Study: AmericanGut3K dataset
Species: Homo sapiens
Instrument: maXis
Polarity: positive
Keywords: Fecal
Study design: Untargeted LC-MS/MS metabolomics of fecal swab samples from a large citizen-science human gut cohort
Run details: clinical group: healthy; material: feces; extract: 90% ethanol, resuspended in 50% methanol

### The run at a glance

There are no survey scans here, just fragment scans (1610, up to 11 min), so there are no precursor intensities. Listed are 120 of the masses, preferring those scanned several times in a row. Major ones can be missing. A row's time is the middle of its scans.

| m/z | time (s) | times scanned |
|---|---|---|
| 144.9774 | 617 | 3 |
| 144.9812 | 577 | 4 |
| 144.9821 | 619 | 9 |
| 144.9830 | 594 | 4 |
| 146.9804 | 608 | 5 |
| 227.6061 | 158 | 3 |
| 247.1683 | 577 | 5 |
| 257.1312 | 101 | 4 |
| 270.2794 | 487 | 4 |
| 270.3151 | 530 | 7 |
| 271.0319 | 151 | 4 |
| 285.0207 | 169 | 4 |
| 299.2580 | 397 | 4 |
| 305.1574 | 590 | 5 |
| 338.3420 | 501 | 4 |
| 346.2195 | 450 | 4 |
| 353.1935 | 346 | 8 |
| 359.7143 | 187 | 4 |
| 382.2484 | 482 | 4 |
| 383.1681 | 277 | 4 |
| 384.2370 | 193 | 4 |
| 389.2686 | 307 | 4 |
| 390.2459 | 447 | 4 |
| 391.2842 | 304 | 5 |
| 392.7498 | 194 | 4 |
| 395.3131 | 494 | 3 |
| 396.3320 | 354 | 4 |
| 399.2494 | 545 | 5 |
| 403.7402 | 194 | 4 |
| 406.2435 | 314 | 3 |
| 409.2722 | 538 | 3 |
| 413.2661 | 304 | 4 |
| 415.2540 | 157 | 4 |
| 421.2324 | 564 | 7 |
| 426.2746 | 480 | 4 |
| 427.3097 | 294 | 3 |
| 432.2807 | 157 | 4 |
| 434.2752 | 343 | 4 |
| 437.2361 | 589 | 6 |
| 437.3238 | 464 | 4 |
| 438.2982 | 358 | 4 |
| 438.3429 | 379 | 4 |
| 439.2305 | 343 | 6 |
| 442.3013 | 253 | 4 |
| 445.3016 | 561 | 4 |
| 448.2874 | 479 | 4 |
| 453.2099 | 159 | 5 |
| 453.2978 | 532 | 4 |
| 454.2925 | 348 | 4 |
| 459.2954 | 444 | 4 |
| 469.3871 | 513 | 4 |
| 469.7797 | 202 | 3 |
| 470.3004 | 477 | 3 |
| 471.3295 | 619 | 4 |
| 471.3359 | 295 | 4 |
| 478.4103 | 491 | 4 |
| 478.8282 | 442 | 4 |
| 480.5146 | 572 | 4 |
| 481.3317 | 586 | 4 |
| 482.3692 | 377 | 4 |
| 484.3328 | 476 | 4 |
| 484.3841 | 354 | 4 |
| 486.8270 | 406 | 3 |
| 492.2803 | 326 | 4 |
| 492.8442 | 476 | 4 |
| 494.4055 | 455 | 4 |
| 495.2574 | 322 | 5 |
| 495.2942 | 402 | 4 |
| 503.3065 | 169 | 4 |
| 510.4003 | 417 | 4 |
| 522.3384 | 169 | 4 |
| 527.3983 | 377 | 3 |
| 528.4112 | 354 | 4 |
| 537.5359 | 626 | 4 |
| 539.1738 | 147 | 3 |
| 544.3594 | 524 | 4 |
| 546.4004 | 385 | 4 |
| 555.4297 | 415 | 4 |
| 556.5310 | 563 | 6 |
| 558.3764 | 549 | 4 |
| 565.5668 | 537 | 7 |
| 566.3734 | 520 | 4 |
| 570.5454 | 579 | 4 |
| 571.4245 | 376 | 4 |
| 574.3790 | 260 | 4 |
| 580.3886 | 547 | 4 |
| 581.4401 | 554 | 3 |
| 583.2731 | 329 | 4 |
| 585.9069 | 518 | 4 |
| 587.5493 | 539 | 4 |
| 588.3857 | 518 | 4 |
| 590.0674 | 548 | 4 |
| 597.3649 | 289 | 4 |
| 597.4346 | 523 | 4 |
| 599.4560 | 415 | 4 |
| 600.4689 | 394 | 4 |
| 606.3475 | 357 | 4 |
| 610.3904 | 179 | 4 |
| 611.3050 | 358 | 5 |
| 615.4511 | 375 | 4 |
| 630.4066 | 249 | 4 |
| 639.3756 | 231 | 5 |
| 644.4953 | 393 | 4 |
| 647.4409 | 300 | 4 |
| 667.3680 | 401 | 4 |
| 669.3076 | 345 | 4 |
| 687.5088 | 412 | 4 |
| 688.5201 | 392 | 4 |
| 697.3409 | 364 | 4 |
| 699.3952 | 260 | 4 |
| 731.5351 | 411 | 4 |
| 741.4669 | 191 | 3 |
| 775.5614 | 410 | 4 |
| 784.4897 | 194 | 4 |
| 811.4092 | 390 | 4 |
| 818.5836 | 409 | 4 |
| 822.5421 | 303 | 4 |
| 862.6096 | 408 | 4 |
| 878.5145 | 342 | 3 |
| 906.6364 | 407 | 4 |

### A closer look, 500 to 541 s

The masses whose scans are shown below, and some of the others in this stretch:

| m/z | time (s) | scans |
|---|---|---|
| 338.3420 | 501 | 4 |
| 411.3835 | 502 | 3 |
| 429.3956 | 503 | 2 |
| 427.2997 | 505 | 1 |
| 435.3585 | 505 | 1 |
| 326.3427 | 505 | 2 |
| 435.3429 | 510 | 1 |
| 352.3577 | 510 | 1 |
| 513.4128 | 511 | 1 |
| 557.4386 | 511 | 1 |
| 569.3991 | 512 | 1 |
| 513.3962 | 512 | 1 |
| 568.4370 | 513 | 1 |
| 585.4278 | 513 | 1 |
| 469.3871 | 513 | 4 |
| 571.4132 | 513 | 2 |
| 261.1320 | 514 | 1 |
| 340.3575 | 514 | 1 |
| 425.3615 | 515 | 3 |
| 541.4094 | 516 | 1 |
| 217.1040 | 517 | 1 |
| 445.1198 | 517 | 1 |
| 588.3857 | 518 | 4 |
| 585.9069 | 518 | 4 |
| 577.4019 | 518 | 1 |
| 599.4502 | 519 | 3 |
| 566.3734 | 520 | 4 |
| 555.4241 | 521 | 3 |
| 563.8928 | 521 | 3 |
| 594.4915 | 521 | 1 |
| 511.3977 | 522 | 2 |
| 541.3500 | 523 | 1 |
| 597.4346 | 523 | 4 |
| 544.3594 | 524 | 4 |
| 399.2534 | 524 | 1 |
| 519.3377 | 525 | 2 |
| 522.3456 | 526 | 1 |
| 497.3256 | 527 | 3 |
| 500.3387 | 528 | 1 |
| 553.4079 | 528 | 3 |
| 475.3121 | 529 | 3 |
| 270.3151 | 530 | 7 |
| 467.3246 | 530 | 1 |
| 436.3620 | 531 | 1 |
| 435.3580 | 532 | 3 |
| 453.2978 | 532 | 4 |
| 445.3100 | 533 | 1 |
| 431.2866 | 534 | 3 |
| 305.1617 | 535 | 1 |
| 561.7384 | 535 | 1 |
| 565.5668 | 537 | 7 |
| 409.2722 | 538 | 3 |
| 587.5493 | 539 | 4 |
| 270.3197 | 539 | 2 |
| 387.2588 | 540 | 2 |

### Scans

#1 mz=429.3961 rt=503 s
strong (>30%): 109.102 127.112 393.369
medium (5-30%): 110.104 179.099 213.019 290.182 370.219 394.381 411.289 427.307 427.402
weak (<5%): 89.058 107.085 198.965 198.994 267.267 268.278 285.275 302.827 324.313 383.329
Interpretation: Ion formula probably C26H53O4+. This scan alone may not settle the call.

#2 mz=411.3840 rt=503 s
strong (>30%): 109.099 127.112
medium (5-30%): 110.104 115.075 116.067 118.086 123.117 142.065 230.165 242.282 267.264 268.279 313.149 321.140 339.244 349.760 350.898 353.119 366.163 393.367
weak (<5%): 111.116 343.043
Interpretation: Ion C26H51O3+, likely [M+H]+ of C26H50O3; structure open. Some main peaks are unassigned, so the spectrum may be mixed.

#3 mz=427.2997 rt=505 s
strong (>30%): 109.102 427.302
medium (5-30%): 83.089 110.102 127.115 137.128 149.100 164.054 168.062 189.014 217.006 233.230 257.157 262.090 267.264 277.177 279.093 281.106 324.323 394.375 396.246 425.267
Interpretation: Ion formula probably C31H39O+.

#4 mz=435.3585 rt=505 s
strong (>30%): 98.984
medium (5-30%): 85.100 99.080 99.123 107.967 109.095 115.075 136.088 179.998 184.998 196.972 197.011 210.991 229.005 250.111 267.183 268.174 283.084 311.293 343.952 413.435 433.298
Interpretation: Tentatively Tris(2-ethylhexyl)phosphate, CCCCC(CC)COP(=O)(OCC(CC)CCCC)OCC(CC)CCCC or a related isomer (C24H51O4P, [M+H]+).
Possible structures for C24H51O4P [M+H]+ (probability):
- 0.34 Tris(2-ethylhexyl)phosphate, CCCCC(CC)COP(=O)(OCC(CC)CCCC)OCC(CC)CCCC
- 0.06 didodecyl hydrogen phosphate, CCCCCCCCCCCCOP(=O)(O)OCCCCCCCCCCCC
- 0.04 trioctyl phosphate, CCCCCCCCOP(=O)(OCCCCCCCC)OCCCCCCCC
- 0.56 none of these
Fragment ions:
- 85.100 C6H13+
- 98.984 H4O4P+
- 99.080 C6H11O+

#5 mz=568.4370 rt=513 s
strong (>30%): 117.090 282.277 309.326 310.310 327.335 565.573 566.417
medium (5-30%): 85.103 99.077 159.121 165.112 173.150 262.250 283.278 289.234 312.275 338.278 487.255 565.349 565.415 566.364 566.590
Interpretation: Ion formula probably C36H58NO4+.

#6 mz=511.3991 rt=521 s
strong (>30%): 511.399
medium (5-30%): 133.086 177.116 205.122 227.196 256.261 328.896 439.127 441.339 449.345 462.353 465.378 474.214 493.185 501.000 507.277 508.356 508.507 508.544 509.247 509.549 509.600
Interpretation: Ion formula probably C28H56NaO6+. This scan alone may not settle the call.

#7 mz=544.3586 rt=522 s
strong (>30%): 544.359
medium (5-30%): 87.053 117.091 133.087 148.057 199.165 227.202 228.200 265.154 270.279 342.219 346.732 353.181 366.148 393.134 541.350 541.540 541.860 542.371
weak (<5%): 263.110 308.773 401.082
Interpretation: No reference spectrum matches. Formula: undetermined. Low-mass fragments fit 117.091 C6H13O2+.

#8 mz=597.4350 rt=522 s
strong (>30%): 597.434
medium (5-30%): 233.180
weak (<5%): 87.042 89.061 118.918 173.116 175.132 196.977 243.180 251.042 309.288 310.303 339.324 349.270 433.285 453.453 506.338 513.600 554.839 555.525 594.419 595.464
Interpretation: Ion formula probably C32H62NaO8+. This ion alone may not settle the call.

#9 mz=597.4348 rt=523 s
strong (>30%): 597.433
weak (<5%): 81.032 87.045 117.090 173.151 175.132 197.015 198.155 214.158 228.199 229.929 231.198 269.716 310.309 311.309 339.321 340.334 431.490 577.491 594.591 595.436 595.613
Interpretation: Ion formula probably C32H62NaO8+. This ion alone may not settle the call.

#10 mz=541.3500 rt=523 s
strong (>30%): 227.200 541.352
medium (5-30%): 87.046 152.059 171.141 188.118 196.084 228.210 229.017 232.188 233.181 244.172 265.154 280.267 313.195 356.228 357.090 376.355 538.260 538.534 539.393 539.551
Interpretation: Ion formula probably C28H54KO7+. This ion alone may not settle the call.

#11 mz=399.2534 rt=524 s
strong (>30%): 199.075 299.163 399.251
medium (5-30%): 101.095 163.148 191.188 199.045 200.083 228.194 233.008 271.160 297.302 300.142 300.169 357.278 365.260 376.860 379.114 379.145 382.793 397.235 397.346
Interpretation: Ion formula probably C25H35O4+.
Fragment ions:
- 101.095 C6H13O+
- 163.148 C12H19+
- 199.075 C13H11O2+
- 299.163 C19H23O3+
- 399.251 precursor

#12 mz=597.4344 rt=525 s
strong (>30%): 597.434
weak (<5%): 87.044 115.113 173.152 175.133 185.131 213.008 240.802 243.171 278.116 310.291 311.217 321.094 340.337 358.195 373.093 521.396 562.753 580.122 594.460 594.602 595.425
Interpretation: Ion formula probably C32H62NaO8+. This ion alone may not settle the call.

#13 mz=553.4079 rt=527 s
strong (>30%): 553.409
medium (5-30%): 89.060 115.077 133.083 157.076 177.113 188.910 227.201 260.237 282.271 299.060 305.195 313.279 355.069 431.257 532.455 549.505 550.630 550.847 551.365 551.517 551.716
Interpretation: Ion formula C30H58NaO7+; adduct and structure open. This ion alone may not settle the call.

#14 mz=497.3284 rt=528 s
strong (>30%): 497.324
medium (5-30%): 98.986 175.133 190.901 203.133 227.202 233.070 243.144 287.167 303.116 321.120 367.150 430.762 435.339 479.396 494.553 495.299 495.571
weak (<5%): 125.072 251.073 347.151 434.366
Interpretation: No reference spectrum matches. Formula: undetermined. Low-mass fragments fit 125.072 C6H9N2O+.

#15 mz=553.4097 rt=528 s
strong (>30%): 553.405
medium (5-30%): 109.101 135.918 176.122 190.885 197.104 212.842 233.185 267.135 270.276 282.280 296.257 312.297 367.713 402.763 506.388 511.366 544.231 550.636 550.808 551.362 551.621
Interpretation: Ion formula probably C30H58NaO7+. This ion alone may not settle the call.

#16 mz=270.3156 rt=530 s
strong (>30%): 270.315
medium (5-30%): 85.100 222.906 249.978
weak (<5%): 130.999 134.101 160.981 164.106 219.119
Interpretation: Ion formula C18H40N+; adduct and structure open.

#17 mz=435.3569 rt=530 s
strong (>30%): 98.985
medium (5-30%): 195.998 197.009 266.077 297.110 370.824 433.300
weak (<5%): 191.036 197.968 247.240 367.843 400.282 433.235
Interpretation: Tentatively Tris(2-ethylhexyl)phosphate, CCCCC(CC)COP(=O)(OCC(CC)CCCC)OCC(CC)CCCC (C24H51O4P, [M+H]+). Class: Organic phosphoric acids and derivatives. This scan alone may not settle the call.
Possible structures for C24H51O4P [M+H]+ (probability):
- 0.57 Tris(2-ethylhexyl)phosphate, CCCCC(CC)COP(=O)(OCC(CC)CCCC)OCC(CC)CCCC
- 0.06 dodecyl dihexyl phosphate, CCCCCCCCCCCCOP(=O)(OCCCCCC)OCCCCCC
- 0.05 trioctyl phosphate, CCCCCCCCOP(=O)(OCCCCCCCC)OCCCCCCCC
- 0.32 none of these
Fragment ions:
- 98.985 H4O4P+

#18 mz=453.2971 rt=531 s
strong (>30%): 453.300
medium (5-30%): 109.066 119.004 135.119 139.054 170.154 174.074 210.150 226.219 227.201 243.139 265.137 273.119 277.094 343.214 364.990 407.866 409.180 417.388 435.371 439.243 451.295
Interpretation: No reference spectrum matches. Formula: undetermined. Low-mass fragments fit 170.154 C10H20NO+, 109.066 C7H9O+.

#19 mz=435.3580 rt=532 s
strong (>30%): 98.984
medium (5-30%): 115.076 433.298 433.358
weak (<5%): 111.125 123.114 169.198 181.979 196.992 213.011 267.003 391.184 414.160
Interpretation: Tentatively Tris(2-ethylhexyl)phosphate, CCCCC(CC)COP(=O)(OCC(CC)CCCC)OCC(CC)CCCC or a related isomer (C24H51O4P, [M+H]+).
Possible structures for C24H51O4P [M+H]+ (probability):
- 0.34 Tris(2-ethylhexyl)phosphate, CCCCC(CC)COP(=O)(OCC(CC)CCCC)OCC(CC)CCCC
- 0.03 didodecyl hydrogen phosphate, CCCCCCCCCCCCOP(=O)(O)OCCCCCCCCCCCC
- 0.63 none of these
Fragment ions:
- 98.984 H4O4P+

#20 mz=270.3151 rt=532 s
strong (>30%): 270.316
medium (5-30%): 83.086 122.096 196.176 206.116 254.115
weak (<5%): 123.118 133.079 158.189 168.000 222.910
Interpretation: Ion formula probably C18H40N+.

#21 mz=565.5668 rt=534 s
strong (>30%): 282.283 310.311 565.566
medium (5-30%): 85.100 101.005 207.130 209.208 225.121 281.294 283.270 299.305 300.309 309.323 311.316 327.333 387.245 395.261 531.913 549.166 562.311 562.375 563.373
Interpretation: Ion formula probably C36H73N2O2+.

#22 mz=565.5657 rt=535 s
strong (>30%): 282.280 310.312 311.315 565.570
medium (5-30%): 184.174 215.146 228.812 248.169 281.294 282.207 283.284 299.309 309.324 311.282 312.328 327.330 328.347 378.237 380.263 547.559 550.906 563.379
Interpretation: Ion formula C36H73N2O2+; adduct and structure open. This scan alone may not settle the call.

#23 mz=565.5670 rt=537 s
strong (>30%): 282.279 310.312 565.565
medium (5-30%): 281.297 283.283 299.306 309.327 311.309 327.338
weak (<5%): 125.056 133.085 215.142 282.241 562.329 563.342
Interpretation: Likely N-[2-(hexadecanoylamino)ethyl]octadecanamide, CCCCCCCCCCCCCCCCCC(=O)NCCNC(=O)CCCCCCCCCCCCCCC or a close isomer (C36H72N2O2, [M+H]+). Class: Fatty Acyls. This scan alone may not settle the call.
Fragment ions:
- 282.241 C17H32NO2+
- 282.279 C18H36NO+
- 299.306 C18H39N2O+
- 309.327 C20H41N2+
- 327.338 C20H43N2O+
- 565.565 precursor

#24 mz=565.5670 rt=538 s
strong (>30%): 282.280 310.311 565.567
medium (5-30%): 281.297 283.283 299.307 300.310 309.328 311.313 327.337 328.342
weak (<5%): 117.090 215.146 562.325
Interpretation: Likely N-[2-(hexadecanoylamino)ethyl]octadecanamide, CCCCCCCCCCCCCCCCCC(=O)NCCNC(=O)CCCCCCCCCCCCCCC or a close isomer (C36H72N2O2, [M+H]+). Class: Fatty Acyls. This scan alone may not settle the call.
Fragment ions:
- 117.090 C6H13O2+
- 282.280 C18H36NO+
- 299.307 C18H39N2O+
- 310.311 C20H40NO+
- 327.337 C20H43N2O+
- 565.567 precursor

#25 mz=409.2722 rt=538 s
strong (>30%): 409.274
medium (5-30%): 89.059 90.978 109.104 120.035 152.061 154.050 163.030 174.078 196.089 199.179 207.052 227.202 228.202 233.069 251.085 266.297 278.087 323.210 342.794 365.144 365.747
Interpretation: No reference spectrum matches. Formula: undetermined. Low-mass fragments fit 89.059 C4H9O2+. Commonly read as 89.059 (polyethylene glycol unit), though other structures fit.

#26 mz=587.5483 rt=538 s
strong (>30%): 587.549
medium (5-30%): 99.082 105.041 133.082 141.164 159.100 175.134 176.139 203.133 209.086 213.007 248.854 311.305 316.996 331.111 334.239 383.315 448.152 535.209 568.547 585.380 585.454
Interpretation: Elutes with scan 23, and the two masses fit one molecule, C36H72N2O2, as [M+H]+ there and [M+Na]+ here. That would make the ion C36H72N2NaO2+.

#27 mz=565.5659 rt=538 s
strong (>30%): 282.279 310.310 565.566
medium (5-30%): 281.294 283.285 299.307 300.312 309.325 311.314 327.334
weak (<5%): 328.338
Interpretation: Likely N-[2-(hexadecanoylamino)ethyl]octadecanamide, CCCCCCCCCCCCCCCCCC(=O)NCCNC(=O)CCCCCCCCCCCCCCC or a close isomer (C36H72N2O2, [M+H]+).
Fragment ions:
- 281.294 C18H37N2+
- 282.279 C18H36NO+
- 299.307 C18H39N2O+
- 309.325 C20H41N2+
- 310.310 C20H40NO+
- 327.334 C20H43N2O+
- 565.566 precursor

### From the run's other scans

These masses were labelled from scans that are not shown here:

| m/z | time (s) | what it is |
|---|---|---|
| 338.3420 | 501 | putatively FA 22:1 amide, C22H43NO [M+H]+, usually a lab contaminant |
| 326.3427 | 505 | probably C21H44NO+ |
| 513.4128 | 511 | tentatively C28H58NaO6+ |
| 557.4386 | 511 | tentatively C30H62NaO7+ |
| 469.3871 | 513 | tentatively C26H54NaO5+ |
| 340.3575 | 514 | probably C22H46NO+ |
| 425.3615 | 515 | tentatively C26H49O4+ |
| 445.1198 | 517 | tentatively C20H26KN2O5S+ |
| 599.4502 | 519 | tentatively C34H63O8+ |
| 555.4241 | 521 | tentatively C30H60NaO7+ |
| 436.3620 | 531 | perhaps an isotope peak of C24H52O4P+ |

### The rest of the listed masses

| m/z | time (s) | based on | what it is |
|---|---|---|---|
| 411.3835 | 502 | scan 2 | probably C26H50O3 [M+H]+ (the spectrum may be mixed) |
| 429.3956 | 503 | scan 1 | tentatively C26H53O4+ |
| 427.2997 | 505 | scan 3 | tentatively C31H39O+ |
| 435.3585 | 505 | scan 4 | tentatively Tris(2-ethylhexyl)phosphate or an isomer, C24H51O4P [M+H]+, usually a lab contaminant |
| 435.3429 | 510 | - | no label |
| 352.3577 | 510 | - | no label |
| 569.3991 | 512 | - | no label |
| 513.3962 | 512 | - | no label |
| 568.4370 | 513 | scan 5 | tentatively C36H58NO4+ |
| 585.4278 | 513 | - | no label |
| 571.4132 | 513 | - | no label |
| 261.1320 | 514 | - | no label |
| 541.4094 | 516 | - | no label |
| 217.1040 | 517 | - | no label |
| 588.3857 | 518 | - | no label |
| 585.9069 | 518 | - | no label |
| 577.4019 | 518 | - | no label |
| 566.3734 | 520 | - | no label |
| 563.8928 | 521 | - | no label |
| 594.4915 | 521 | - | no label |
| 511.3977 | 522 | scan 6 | tentatively C28H56NaO6+ |
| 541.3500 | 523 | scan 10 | tentatively C28H54KO7+, in a PEG-type series, so probably a contaminant |
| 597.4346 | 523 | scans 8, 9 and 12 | tentatively C32H62NaO8+ |
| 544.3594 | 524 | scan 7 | no label |
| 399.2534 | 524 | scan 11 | tentatively C25H35O4+ |
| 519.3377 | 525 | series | likely a PEG-type polymer or detergent, one of a series 44.026 Da apart in neutral mass |
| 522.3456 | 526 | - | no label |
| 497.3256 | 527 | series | likely a PEG-type polymer or detergent, one of a series 44.026 Da apart in neutral mass |
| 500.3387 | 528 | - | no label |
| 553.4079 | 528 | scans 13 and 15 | probably C30H58NaO7+ |
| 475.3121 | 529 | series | likely a PEG-type polymer or detergent, one of a series 44.026 Da apart in neutral mass |
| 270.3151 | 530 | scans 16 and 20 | probably C18H40N+ |
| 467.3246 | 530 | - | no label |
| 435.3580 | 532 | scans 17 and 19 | tentatively Tris(2-ethylhexyl)phosphate, C24H51O4P [M+H]+, usually a lab contaminant |
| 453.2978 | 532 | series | likely a PEG-type polymer or detergent, one of a series 44.026 Da apart in neutral mass |
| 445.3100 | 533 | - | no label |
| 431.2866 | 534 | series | likely a PEG-type polymer or detergent, one of a series 44.026 Da apart in neutral mass |
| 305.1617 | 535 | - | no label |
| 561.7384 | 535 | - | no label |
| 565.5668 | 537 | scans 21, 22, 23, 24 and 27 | likely N-[2-(hexadecanoylamino)ethyl]octadecanamide or an isomer, C36H72N2O2 [M+H]+, usually a lab contaminant |
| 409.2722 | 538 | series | likely a PEG-type polymer or detergent, one of a series 44.026 Da apart in neutral mass |
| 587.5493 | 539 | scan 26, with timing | probably [M+Na]+ of the molecule that gives 565.5668 (likely N-[2-(hexadecanoylamino)ethyl]octadecanamide or an isomer), usually a lab contaminant |
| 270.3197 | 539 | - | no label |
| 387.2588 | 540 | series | likely a PEG-type polymer or detergent, one of a series 44.026 Da apart in neutral mass |

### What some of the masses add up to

- At 537 s, 2 masses probably come from one molecule, likely N-[2-(hexadecanoylamino)ethyl]octadecanamide or an isomer (C36H72N2O2), usually a lab contaminant: 565.5668 [M+H]+ and 587.5493 [M+Na]+.